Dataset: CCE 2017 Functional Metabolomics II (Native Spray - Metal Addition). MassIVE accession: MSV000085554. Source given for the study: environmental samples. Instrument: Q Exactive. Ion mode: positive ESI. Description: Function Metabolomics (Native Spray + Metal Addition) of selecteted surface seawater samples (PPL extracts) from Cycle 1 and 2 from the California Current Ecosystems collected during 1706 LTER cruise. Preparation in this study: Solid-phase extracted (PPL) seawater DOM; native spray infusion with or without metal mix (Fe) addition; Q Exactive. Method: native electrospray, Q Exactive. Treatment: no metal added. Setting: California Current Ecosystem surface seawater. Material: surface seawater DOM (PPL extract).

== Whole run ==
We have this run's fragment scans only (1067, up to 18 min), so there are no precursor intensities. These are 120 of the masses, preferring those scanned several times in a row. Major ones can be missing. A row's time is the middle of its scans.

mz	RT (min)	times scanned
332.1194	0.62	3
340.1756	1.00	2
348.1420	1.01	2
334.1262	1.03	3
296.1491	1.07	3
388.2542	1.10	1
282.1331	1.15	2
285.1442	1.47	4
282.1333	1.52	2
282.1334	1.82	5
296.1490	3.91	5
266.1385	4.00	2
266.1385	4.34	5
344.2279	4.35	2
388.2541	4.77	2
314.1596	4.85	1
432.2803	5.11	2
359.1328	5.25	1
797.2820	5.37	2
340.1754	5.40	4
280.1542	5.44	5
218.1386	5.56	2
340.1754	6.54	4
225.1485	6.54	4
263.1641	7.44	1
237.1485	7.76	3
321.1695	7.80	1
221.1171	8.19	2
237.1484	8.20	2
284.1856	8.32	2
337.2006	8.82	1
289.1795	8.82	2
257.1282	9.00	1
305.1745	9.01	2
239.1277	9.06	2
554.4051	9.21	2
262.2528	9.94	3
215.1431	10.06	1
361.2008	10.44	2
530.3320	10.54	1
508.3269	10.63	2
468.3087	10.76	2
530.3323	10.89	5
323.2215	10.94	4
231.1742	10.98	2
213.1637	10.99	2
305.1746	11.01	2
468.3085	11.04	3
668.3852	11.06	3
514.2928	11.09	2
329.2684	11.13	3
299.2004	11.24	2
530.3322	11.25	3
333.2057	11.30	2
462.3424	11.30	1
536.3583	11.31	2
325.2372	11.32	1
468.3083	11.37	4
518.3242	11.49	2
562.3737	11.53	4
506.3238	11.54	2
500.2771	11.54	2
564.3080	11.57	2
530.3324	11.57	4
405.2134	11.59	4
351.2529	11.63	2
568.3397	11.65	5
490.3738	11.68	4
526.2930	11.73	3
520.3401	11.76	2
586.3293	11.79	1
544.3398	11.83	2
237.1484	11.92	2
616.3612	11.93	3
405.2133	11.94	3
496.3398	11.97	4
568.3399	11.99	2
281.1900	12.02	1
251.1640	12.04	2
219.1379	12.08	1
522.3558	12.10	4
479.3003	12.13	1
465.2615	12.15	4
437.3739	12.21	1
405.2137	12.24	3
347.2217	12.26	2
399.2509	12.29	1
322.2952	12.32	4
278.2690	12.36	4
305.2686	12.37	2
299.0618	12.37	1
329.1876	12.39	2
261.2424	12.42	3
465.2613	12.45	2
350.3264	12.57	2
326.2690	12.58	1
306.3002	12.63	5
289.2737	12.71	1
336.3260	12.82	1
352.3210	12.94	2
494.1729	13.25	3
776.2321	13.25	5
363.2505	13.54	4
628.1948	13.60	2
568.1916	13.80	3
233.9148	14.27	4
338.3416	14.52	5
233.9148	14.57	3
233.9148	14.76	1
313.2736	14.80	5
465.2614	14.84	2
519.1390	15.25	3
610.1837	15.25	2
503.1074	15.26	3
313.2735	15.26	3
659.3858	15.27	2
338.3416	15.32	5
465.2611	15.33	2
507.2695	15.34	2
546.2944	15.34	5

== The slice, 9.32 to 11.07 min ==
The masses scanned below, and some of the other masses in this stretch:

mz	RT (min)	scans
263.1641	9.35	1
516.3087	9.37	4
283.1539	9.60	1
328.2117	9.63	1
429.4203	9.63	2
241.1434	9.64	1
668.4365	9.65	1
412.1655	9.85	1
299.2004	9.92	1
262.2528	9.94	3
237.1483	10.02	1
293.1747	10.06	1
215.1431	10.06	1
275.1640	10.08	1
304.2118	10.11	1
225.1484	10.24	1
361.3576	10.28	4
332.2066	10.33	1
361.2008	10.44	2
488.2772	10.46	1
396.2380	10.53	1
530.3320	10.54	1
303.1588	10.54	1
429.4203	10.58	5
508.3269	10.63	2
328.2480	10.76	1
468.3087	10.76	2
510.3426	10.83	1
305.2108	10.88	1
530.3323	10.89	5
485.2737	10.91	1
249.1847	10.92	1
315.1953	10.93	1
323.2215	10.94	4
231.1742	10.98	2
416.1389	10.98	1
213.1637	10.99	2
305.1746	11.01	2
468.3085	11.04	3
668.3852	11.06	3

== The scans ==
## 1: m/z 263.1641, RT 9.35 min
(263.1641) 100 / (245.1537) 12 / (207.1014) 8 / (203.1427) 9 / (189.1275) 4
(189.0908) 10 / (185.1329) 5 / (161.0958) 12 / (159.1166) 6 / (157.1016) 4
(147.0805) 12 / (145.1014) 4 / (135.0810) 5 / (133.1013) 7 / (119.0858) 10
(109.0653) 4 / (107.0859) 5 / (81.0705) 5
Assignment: Ion formula C16H23O3+; adduct and structure open. Estimated probability 1.00.
Peak assignments:
  81.0705 C6H9+ (C10H14O3 lost)
  107.0859 C8H11+ (C8H12O3 lost)
  109.0653 C7H9O+ (C9H14O2 lost)
  119.0858 C9H11+ (C7H12O3 lost)
  133.1013 C10H13+ (C6H10O3 lost)
  135.0810 C9H11O+ (C7H12O2 lost)
  145.1014 C11H13+ (C5H10O3 lost)
  147.0805 C10H11O+ (C6H12O2 lost)
  157.1016 C12H13+ (C4H10O3 lost)
  159.1166 C12H15+ (C4H8O3 lost)
  161.0958 C11H13O+ (C5H10O2 lost)
  185.1329 C14H17+ (C2H6O3 lost)
  189.0908 C12H13O2+ (C4H10O lost)
  189.1275 C13H17O+ (C3H6O2 lost)
  207.1014 C12H15O3+ (C4H8 lost)
  245.1537 C16H21O2+ (H2O lost)
  263.1641 C16H23O3+ (precursor)

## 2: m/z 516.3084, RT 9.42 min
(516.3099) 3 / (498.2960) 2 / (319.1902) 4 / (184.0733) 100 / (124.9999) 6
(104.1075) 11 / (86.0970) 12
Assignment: lysophosphatidylcholine; LPC 18:4; C26H46NO7P; [M+H]+. Double-bond position and branching are not determined.
Peak assignments:
  86.0970 C5H12N+
  104.1075 C5H14NO+
  124.9999 C2H6O4P+
  184.0733 C5H15NO4P+
  516.3099 C26H47NO7P+ (precursor)

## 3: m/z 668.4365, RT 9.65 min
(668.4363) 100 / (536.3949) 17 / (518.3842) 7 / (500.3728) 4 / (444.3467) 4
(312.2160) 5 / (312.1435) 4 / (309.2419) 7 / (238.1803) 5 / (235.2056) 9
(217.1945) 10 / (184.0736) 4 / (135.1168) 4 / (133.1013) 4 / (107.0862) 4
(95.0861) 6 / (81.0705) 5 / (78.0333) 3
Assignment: Ion formula C36H62NO10+; adduct and structure open. Estimated probability 0.99.
Peak assignments:
  78.0333 C5H4N+
  81.0705 C6H9+
  95.0861 C7H11+
  107.0862 C8H11+
  133.1013 C10H13+
  135.1168 C10H15+
  235.2056 C16H27O+
  238.1803 C14H24NO2+
  518.3842 C31H52NO5+ (C5H10O5 lost)
  536.3949 C31H54NO6+ (C5H8O4 lost)
  668.4363 C36H62NO10+ (precursor)

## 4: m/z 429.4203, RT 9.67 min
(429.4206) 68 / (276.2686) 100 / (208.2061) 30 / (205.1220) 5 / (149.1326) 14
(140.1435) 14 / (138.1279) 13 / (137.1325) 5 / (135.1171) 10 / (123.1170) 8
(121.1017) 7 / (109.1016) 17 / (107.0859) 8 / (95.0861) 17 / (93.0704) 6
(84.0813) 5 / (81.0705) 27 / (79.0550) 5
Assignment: Tentatively CC(C)=CCNCCCCN(CC=C(C)C)CC1C(C)=CCC2C(C)(C)CCCC12C or a related isomer (C29H52N2, [M+H]+). Estimated probability 0.51.
Peak assignments:
  79.0550 C6H7+
  81.0705 C6H9+
  84.0813 C5H10N+
  93.0704 C7H9+
  95.0861 C7H11+
  107.0859 C8H11+
  109.1016 C8H13+
  123.1170 C9H15+
  135.1171 C10H15+
  137.1325 C10H17+
  138.1279 C9H16N+
  140.1435 C9H18N+
  149.1326 C11H17+
  208.2061 C14H26N+
  276.2686 C19H34N+ (C10H19N lost)
  429.4206 C29H53N2+ (precursor)
Ranked candidates for C29H52N2 [M+H]+:
  CC(C)=CCNCCCCN(CC=C(C)C)CC1C(C)=CCC2C(C)(C)CCCC12C, p=0.19
  CC(C)=CCCC(C)=CCCC(C)=CCNCCCCNCC=C(C)CCC=C(C)C (in silico), p=0.10
  other, p=0.71

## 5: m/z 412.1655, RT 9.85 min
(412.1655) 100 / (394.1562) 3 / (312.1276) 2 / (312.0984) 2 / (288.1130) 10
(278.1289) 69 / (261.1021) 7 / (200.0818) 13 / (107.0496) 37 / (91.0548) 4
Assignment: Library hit: Coelenteramide; C25H21N3O3; [M+H]+; O=C(Cc1ccc(O)cc1)Nc1ncc(-c2ccc(O)cc2)nc1Cc1ccccc1. Belongs to Benzenoids / Benzene and substituted derivatives.
Peak assignments:
  91.0548 C7H7+ benzyl/tropylium
  107.0496 C7H7O+ hydroxybenzyl
  200.0818 C11H10N3O+
  278.1289 C17H16N3O+ (piece *Nc1ncc(-c2ccc(O)cc2)nc1Cc1ccccc1)
  288.1130 C18H14N3O+ (C7H8O2 lost)
  394.1562 C25H20N3O2+ (H2O lost)
  412.1655 C25H22N3O3+ (precursor)

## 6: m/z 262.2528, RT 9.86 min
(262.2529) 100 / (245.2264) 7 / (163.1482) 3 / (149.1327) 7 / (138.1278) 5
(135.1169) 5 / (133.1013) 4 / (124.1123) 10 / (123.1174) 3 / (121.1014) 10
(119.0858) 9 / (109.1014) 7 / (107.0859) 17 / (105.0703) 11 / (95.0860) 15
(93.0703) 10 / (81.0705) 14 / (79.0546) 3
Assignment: Ion formula C18H32N+; adduct and structure open. Estimated probability 1.00.
Peak assignments:
  79.0546 C6H7+ (C12H25N lost)
  81.0705 C6H9+ (C12H23N lost)
  93.0703 C7H9+ (C11H23N lost)
  95.0860 C7H11+ (C11H21N lost)
  105.0703 C8H9+ (C10H23N lost)
  107.0859 C8H11+ (C10H21N lost)
  109.1014 C8H13+ (C10H19N lost)
  119.0858 C9H11+ (C9H21N lost)
  123.1174 C9H15+ (C9H17N lost)
  124.1123 C8H14N+ (C10H18 lost)
  133.1013 C10H13+ (C8H19N lost)
  135.1169 C10H15+ (C8H17N lost)
  138.1278 C9H16N+ (C9H16 lost)
  149.1327 C11H17+ (C7H15N lost)
  163.1482 C12H19+ (C6H13N lost)
  245.2264 C18H29+ (NH3 lost)
  262.2529 C18H32N+ (precursor)

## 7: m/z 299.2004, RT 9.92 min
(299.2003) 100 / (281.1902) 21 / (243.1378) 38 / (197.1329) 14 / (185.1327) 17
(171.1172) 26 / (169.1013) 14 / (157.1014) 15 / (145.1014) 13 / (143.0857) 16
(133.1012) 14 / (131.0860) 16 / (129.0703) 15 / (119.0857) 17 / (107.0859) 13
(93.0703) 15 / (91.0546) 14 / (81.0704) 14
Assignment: Ion formula C20H27O2+; adduct and structure open. Estimated probability 0.98.
Peak assignments:
  81.0704 C6H9+
  91.0546 C7H7+
  93.0703 C7H9+
  107.0859 C8H11+ (C12H16O2 lost)
  119.0857 C9H11+ (C11H16O2 lost)
  129.0703 C10H9+ (C10H18O2 lost)
  131.0860 C10H11+ (C10H16O2 lost)
  133.1012 C10H13+ (C10H14O2 lost)
  143.0857 C11H11+ (C9H16O2 lost)
  145.1014 C11H13+ (C9H14O2 lost)
  157.1014 C12H13+ (C8H14O2 lost)
  169.1013 C13H13+ (C7H14O2 lost)
  171.1172 C13H15+ (C7H12O2 lost)
  185.1327 C14H17+ (C6H10O2 lost)
  197.1329 C15H17+ (C5H10O2 lost)
  243.1378 C16H19O2+ (C4H8 lost)
  281.1902 C20H25O+ (H2O lost)
  299.2003 C20H27O2+ (precursor)

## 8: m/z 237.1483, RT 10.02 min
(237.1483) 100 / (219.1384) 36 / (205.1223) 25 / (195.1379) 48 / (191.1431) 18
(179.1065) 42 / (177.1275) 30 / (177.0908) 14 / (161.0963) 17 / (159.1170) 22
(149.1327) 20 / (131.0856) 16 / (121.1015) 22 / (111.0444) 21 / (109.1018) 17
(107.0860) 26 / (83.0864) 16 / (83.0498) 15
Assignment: C14H21O3+; most likely C14H20O3 as [M+H]+. No structure assigned. Estimated probability 0.77.
Peak assignments:
  83.0498 C5H7O+ (C9H14O2 lost)
  83.0864 C6H11+ (C8H10O3 lost)
  107.0860 C8H11+ (C6H10O3 lost)
  109.1018 C8H13+ (C6H8O3 lost)
  111.0444 C6H7O2+ (C8H14O lost)
  131.0856 C10H11+ (C4H10O3 lost)
  149.1327 C11H17+ (C3H4O3 lost)
  159.1170 C12H15+ (C2H6O3 lost)
  161.0963 C11H13O+ (C3H8O2 lost)
  177.0908 C11H13O2+ (C3H8O lost)
  177.1275 C12H17O+ (C2H4O2 lost)
  179.1065 C11H15O2+ (C3H6O lost)
  191.1431 C13H19O+ (CH2O2 lost)
  195.1379 C12H19O2+ (C2H2O lost)
  205.1223 C13H17O2+ (CH4O lost)
  219.1384 C14H19O2+ (H2O lost)
  237.1483 C14H21O3+ (precursor)

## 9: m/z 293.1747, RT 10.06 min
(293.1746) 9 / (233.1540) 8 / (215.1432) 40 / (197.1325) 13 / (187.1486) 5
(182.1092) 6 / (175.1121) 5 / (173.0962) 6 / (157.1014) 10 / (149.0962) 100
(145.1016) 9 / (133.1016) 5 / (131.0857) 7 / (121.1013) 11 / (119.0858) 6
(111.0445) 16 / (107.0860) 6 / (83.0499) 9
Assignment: Ion formula C17H25O4+; adduct and structure open. Estimated probability 0.99.
Peak assignments:
  83.0499 C5H7O+
  107.0860 C8H11+ (C9H14O4 lost)
  111.0445 C6H7O2+ (C11H18O2 lost)
  119.0858 C9H11+ (C8H14O4 lost)
  131.0857 C10H11+ (C7H14O4 lost)
  133.1016 C10H13+ (C7H12O4 lost)
  145.1016 C11H13+ (C6H12O4 lost)
  149.0962 C10H13O+ (C7H12O3 lost)
  157.1014 C12H13+ (C5H12O4 lost)
  173.0962 C12H13O+ (C5H12O3 lost)
  175.1121 C12H15O+ (C5H10O3 lost)
  187.1486 C14H19+ (C3H6O4 lost)
  197.1325 C15H17+
  215.1432 C15H19O+ (C2H6O3 lost)
  233.1540 C15H21O2+ (C2H4O2 lost)
  293.1746 C17H25O4+ (precursor)

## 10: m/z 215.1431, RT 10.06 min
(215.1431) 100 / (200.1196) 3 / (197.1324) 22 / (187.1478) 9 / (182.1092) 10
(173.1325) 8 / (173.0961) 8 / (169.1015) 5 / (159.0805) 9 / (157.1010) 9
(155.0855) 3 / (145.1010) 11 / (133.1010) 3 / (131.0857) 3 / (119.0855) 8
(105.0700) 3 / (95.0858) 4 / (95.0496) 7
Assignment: Ion formula C15H19O+; adduct and structure open. Estimated probability 1.00. Class: Prenol lipids.
Peak assignments:
  95.0496 C6H7O+ (C9H12 lost)
  95.0858 C7H11+ (C8H8O lost)
  105.0700 C8H9+ (C7H10O lost)
  119.0855 C9H11+ (C6H8O lost)
  131.0857 C10H11+ (C5H8O lost)
  133.1010 C10H13+ (C5H6O lost)
  145.1010 C11H13+ (C4H6O lost)
  155.0855 C12H11+ (C3H8O lost)
  157.1010 C12H13+ (C3H6O lost)
  159.0805 C11H11O+ (C4H8 lost)
  169.1015 C13H13+ (C2H6O lost)
  173.0961 C12H13O+ (C3H6 lost)
  173.1325 C13H17+ (C2H2O lost)
  182.1092 C14H14+•
  187.1478 C14H19+ (CO lost)
  197.1324 C15H17+ (H2O lost)
  200.1196 C14H16O+•
  215.1431 C15H19O+ (precursor)

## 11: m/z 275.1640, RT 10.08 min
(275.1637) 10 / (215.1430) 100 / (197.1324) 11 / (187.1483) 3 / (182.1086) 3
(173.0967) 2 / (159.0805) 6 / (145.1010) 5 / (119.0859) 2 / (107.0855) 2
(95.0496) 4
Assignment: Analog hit: Arglabin | C=C1C(=O)OC2C1CCC1(C)OC13CC=C(C)C23 | [M+H]+ | delta +28.0313 | +C2H4. (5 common, 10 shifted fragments) Ion C17H23O3+, neutral C17H22O3. The scaffold is a hypothesis.
Peak assignments:
  119.0859 C9H11+ (C8H12O3 lost)
  145.1010 C11H13+ (C6H10O3 lost)
  159.0805 C11H11O+ (C6H12O2 lost)
  173.0967 C12H13O+ (C5H10O2 lost)
  187.1483 C14H19+ (C3H4O3 lost)
  197.1324 C15H17+ (C2H6O3 lost)
  215.1430 C15H19O+ (C2H4O2 lost)
  275.1637 C17H23O3+ (precursor)

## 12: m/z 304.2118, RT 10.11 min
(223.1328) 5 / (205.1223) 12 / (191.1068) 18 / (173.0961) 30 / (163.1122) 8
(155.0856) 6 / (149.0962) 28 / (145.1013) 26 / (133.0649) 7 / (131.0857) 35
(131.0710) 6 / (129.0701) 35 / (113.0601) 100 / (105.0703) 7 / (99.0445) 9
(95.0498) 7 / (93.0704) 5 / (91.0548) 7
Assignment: Ion formula probably C15H30NO5+. This spectrum alone may not be enough to confirm it. Estimated probability 0.57.
Peak assignments:
  91.0548 C7H7+
  93.0704 C7H9+
  95.0498 C6H7O+
  99.0445 C5H7O2+
  105.0703 C8H9+
  113.0601 C6H9O2+ (C9H21NO3 lost)
  129.0701 C10H9+
  131.0710 C6H11O3+ (C9H19NO2 lost)
  131.0857 C10H11+
  133.0649 C9H9O+
  145.1013 C11H13+
  149.0962 C10H13O+
  155.0856 C12H11+
  163.1122 C11H15O+
  173.0961 C12H13O+
  191.1068 C12H15O2+
  205.1223 C13H17O2+
  223.1328 C13H19O3+

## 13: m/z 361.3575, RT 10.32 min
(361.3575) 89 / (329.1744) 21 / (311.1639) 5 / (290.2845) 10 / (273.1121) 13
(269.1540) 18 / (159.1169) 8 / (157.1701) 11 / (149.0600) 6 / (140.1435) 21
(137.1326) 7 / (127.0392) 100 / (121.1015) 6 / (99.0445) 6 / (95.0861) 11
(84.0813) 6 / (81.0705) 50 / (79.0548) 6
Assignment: C24H45N2+; most likely C24H44N2 as [M+H]+. No structure assigned.

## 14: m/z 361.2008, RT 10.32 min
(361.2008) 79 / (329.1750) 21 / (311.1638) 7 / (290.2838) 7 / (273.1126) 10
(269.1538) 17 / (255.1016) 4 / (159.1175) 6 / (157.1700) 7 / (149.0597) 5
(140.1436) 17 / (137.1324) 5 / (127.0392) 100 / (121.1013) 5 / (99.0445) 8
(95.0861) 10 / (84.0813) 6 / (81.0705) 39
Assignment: Ion formula C21H29O5+; adduct and structure open. Estimated probability 0.99.
Peak assignments:
  81.0705 C6H9+
  95.0861 C7H11+
  99.0445 C5H7O2+
  127.0392 C6H7O3+
  137.1324 C10H17+
  149.0597 C9H9O2+
  159.1175 C12H15+
  269.1538 C18H21O2+ (C3H8O3 lost)
  273.1126 C16H17O4+ (C5H12O lost)
  329.1750 C20H25O4+ (CH4O lost)
  361.2008 C21H29O5+ (precursor)

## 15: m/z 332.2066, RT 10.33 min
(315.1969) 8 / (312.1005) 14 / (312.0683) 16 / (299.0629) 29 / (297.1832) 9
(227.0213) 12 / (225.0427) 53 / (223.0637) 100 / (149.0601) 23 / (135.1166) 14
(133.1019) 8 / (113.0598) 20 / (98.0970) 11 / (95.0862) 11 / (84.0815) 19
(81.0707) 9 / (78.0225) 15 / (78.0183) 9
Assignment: Reads as siloxane background ion. Estimated probability 0.95.

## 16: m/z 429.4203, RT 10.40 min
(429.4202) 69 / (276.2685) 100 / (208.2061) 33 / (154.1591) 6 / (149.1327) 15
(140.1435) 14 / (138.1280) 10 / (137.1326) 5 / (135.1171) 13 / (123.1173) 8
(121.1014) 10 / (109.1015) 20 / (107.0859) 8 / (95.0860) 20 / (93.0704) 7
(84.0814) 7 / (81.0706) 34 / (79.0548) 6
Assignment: Tentatively CC(C)=CCNCCCCN(CC=C(C)C)CC1C(C)=CCC2C(C)(C)CCCC12C or a related isomer (C29H52N2, [M+H]+). Estimated probability 0.51.
Peak assignments:
  79.0548 C6H7+
  81.0706 C6H9+
  84.0814 C5H10N+
  93.0704 C7H9+
  95.0860 C7H11+
  107.0859 C8H11+
  109.1015 C8H13+
  123.1173 C9H15+
  135.1171 C10H15+
  137.1326 C10H17+
  138.1280 C9H16N+
  140.1435 C9H18N+
  149.1327 C11H17+
  154.1591 C10H20N+
  208.2061 C14H26N+
  276.2685 C19H34N+ (C10H19N lost)
  429.4202 C29H53N2+ (precursor)
Ranked candidates for C29H52N2 [M+H]+:
  CC(C)=CCNCCCCN(CC=C(C)C)CC1C(C)=CCC2C(C)(C)CCCC12C, p=0.19
  CC(C)=CCCC(C)=CCCC(C)=CCNCCCCNCC=C(C)CCC=C(C)C (in silico), p=0.10
  other, p=0.71

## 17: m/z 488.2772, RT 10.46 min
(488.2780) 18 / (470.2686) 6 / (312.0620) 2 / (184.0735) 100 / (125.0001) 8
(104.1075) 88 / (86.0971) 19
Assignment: lysophosphatidylcholine; LPC 16:4; C24H42NO7P; [M+H]+.
Peak assignments:
  86.0971 C5H12N+
  104.1075 C5H14NO+
  125.0001 C2H6O4P+
  184.0735 C5H15NO4P+
  470.2686 C24H41NO6P+ (H2O lost)
  488.2780 C24H43NO7P+ (precursor)

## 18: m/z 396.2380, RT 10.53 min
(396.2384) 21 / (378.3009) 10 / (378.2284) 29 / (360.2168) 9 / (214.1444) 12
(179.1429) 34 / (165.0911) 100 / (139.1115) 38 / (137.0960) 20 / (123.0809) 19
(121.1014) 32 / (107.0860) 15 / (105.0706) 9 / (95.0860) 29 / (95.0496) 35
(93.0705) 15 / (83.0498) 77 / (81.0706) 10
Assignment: Ion formula C21H34NO6+; adduct and structure open. Estimated probability 1.00.
Peak assignments:
  81.0706 C6H9+
  83.0498 C5H7O+
  93.0705 C7H9+
  95.0496 C6H7O+
  95.0860 C7H11+
  105.0706 C8H9+
  107.0860 C8H11+
  123.0809 C8H11O+
  137.0960 C9H13O+
  139.1115 C9H15O+
  165.0911 C10H13O2+
  179.1429 C12H19O+
  214.1444 C11H20NO3+ (C10H14O3 lost)
  360.2168 C21H30NO4+ (2 H2O lost)
  378.2284 C21H32NO5+ (H2O lost)
  396.2384 C21H34NO6+ (precursor)

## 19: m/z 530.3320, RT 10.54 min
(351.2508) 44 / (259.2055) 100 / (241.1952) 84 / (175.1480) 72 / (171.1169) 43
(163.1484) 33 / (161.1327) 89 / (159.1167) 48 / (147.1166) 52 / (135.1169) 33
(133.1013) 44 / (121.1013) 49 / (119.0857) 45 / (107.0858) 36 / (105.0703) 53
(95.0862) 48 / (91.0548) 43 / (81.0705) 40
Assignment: C27H48NO9+; most likely C27H44O9 as [M+NH4]+. No structure assigned. Estimated probability 0.97.
Peak assignments:
  81.0705 C6H9+
  91.0548 C7H7+
  95.0862 C7H11+
  105.0703 C8H9+
  107.0858 C8H11+
  119.0857 C9H11+
  133.1013 C10H13+
  135.1169 C10H15+
  147.1166 C11H15+
  159.1167 C12H15+
  161.1327 C12H17+
  163.1484 C12H19+
  171.1169 C13H15+
  175.1480 C13H19+
  241.1952 C18H25+
  259.2055 C18H27O+

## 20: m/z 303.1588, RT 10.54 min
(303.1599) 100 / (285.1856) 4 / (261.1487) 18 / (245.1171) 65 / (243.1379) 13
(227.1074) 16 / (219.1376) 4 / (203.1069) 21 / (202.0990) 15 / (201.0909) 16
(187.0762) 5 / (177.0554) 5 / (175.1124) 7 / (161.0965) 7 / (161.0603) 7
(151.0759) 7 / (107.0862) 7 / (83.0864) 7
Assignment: Ion formula C18H23O4+; adduct and structure open. Estimated probability 1.00.
Peak assignments:
  83.0864 C6H11+
  107.0862 C8H11+ (C10H12O4 lost)
  151.0759 C9H11O2+ (C9H12O2 lost)
  161.0603 C10H9O2+ (C8H14O2 lost)
  161.0965 C11H13O+ (C7H10O3 lost)
  175.1124 C12H15O+ (C6H8O3 lost)
  177.0554 C10H9O3+ (C8H14O lost)
  187.0762 C12H11O2+ (C6H12O2 lost)
  201.0909 C13H13O2+ (C5H10O2 lost)
  202.0990 C13H14O2+•
  203.1069 C13H15O2+ (C5H8O2 lost)
  227.1074 C15H15O2+ (C3H8O2 lost)
  243.1379 C16H19O2+ (C2H4O2 lost)
  245.1171 C15H17O3+ (C3H6O lost)
  261.1487 C16H21O3+ (C2H2O lost)
  303.1599 C18H23O4+ (precursor)

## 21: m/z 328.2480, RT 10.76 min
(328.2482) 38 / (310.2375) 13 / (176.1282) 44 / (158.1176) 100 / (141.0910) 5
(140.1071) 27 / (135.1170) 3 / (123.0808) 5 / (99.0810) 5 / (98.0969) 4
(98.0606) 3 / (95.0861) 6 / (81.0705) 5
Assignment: Level 3: C18H33NO4 | [M+H]+ | CC(C)CC1NC(=O)CCCCCCCC(C)OC(=O)CC1O or isomer.
Peak assignments:
  123.0808 C8H11O+
  135.1170 C10H15+ (C8H19NO4 lost)
  140.1071 C8H14NO+ (C10H20O3 lost)
  158.1176 C8H16NO2+ (C10H18O2 lost)
  176.1282 C8H18NO3+ (C10H16O lost)
  328.2482 C18H34NO4+ (precursor)

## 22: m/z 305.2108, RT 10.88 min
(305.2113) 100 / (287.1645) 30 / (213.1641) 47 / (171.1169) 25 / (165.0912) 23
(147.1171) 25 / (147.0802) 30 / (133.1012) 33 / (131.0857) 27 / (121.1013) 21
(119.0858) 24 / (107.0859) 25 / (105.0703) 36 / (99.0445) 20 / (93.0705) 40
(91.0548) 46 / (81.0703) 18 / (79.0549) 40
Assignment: Level 3: related to the [M+H]+ ion of Normethandrone, CC1(O)CCC2C3CCC4=CC(=O)CCC4C3CCC21C, with +O (+15.9949 Da). 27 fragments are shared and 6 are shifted. That gives C19H28O3 ([M+H]+). The formula is firmer than the structure.
Peak assignments:
  79.0549 C6H7+
  81.0703 C6H9+
  91.0548 C7H7+
  93.0705 C7H9+
  99.0445 C5H7O2+
  105.0703 C8H9+
  107.0859 C8H11+ (C11H18O3 lost)
  119.0858 C9H11+ (C10H18O3 lost)
  131.0857 C10H11+ (C9H18O3 lost)
  133.1012 C10H13+ (C9H16O3 lost)
  147.0802 C10H11O+ (C9H18O2 lost)
  147.1171 C11H15+ (C8H14O3 lost)
  165.0912 C10H13O2+ (C9H16O lost)
  171.1169 C13H15+ (C6H14O3 lost)
  213.1641 C16H21+ (C3H8O3 lost)
  305.2113 C19H29O3+ (precursor)

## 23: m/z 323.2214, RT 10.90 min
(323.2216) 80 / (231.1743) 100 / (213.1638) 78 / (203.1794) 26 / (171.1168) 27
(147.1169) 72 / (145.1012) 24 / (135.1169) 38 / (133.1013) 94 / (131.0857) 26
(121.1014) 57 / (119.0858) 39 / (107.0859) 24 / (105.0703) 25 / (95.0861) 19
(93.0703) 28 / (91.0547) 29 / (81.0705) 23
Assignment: Ion formula C19H31O4+; adduct and structure open. Estimated probability 1.00.
Peak assignments:
  81.0705 C6H9+
  91.0547 C7H7+
  93.0703 C7H9+
  95.0861 C7H11+
  105.0703 C8H9+
  107.0859 C8H11+
  119.0858 C9H11+
  131.0857 C10H11+ (C9H20O4 lost)
  133.1013 C10H13+ (C9H18O4 lost)
  135.1169 C10H15+ (C9H16O4 lost)
  145.1012 C11H13+ (C8H18O4 lost)
  147.1169 C11H15+ (C8H16O4 lost)
  171.1168 C13H15+
  203.1794 C15H23+ (C4H8O4 lost)
  213.1638 C16H21+
  231.1743 C16H23O+ (C3H8O3 lost)
  323.2216 C19H31O4+ (precursor)

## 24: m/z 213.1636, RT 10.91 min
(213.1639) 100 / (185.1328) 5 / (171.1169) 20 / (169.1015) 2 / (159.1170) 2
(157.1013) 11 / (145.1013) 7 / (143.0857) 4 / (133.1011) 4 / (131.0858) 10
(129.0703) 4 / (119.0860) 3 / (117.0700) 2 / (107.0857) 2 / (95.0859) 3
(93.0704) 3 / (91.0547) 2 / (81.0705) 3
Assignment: Ion formula C16H21+; adduct and structure open. Estimated probability 1.00.
Peak assignments:
  81.0705 C6H9+ (C10H12 lost)
  91.0547 C7H7+ (C9H14 lost)
  93.0704 C7H9+ (C9H12 lost)
  95.0859 C7H11+ (C9H10 lost)
  107.0857 C8H11+ (C8H10 lost)
  117.0700 C9H9+ (C7H12 lost)
  119.0860 C9H11+ (C7H10 lost)
  129.0703 C10H9+ (C6H12 lost)
  131.0858 C10H11+ (C6H10 lost)
  133.1011 C10H13+ (C6H8 lost)
  143.0857 C11H11+ (C5H10 lost)
  145.1013 C11H13+ (C5H8 lost)
  157.1013 C12H13+ (C4H8 lost)
  159.1170 C12H15+ (C4H6 lost)
  169.1015 C13H13+ (C3H8 lost)
  171.1169 C13H15+ (C3H6 lost)
  185.1328 C14H17+ (C2H4 lost)
  213.1639 C16H21+ (precursor)

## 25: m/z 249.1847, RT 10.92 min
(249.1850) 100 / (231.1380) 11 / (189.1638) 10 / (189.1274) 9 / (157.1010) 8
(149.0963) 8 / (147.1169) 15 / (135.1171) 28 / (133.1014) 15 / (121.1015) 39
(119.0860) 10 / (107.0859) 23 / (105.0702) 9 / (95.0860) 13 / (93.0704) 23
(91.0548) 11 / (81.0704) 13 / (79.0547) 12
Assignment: Ion formula C16H25O2+; adduct and structure open. Estimated probability 1.00.
Peak assignments:
  79.0547 C6H7+ (C10H18O2 lost)
  81.0704 C6H9+ (C10H16O2 lost)
  91.0548 C7H7+ (C9H18O2 lost)
  93.0704 C7H9+ (C9H16O2 lost)
  95.0860 C7H11+ (C9H14O2 lost)
  105.0702 C8H9+ (C8H16O2 lost)
  107.0859 C8H11+ (C8H14O2 lost)
  119.0860 C9H11+ (C7H14O2 lost)
  133.1014 C10H13+ (C6H12O2 lost)
  135.1171 C10H15+ (C6H10O2 lost)
  147.1169 C11H15+ (C5H10O2 lost)
  149.0963 C10H13O+ (C6H12O lost)
  189.1274 C13H17O+ (C3H8O lost)
  189.1638 C14H21+ (C2H4O2 lost)
  249.1850 C16H25O2+ (precursor)

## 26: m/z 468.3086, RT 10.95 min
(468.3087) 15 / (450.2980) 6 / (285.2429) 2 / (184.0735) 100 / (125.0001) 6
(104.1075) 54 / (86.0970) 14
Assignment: lysophosphatidylcholine; LPC 14:0; C22H46NO7P; [M+H]+.
Peak assignments:
  86.0970 C5H12N+
  104.1075 C5H14NO+
  125.0001 C2H6O4P+
  184.0735 C5H15NO4P+
  450.2980 C22H45NO6P+ (H2O lost)
  468.3087 C22H47NO7P+ (precursor)

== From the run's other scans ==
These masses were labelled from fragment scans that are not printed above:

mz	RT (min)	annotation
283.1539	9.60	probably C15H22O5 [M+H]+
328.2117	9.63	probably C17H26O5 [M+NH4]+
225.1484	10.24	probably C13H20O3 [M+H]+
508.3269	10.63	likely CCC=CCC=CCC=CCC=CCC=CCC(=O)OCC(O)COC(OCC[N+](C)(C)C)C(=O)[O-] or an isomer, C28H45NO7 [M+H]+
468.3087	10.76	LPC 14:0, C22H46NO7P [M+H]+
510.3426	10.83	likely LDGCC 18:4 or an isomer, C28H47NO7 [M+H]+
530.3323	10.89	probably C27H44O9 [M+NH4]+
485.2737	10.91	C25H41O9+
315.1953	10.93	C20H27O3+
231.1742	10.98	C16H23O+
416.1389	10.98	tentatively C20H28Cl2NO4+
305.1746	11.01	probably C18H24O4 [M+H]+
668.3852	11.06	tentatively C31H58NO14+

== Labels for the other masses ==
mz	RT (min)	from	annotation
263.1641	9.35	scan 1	C16H23O3+
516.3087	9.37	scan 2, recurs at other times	LPC 18:4, C26H46NO7P [M+H]+ (perhaps background, or a peak's tail)
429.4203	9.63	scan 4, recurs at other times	tentatively CC(C)=CCNCCCCN(CC=C(C)C)CC1C(C)=CCC2C(C)(C)CCCC12C or an isomer, C29H52N2 [M+H]+ (perhaps background, or a peak's tail)
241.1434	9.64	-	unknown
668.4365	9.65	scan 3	C36H62NO10+
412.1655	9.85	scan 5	putatively Coelenteramide, C25H21N3O3 [M+H]+
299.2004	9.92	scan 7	C20H27O2+
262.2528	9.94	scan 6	C18H32N+
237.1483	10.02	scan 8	probably C14H20O3 [M+H]+
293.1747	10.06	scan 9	C17H25O4+
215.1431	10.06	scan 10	C15H19O+
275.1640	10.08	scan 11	probably C17H22O3 [M+H]+
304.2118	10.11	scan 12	tentatively C15H30NO5+
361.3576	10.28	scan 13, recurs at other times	probably C24H44N2 [M+H]+ (perhaps background, or a peak's tail)
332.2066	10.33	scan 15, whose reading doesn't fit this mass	unknown
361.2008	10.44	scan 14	C21H29O5+
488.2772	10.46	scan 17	LPC 16:4, C24H42NO7P [M+H]+
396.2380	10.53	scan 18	C21H34NO6+
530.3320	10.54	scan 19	probably C27H44O9 [M+NH4]+
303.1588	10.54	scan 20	C18H23O4+
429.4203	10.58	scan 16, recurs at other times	tentatively CC(C)=CCNCCCCN(CC=C(C)C)CC1C(C)=CCC2C(C)(C)CCCC12C or an isomer, C29H52N2 [M+H]+ (perhaps background, or a peak's tail)
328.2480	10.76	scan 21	tentatively CC(C)CC1NC(=O)CCCCCCCC(C)OC(=O)CC1O or an isomer, C18H33NO4 [M+H]+
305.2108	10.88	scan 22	probably C19H28O3 [M+H]+
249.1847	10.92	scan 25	C16H25O2+
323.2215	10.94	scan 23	C19H31O4+
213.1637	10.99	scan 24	C16H21+
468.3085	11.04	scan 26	LPC 14:0, C22H46NO7P [M+H]+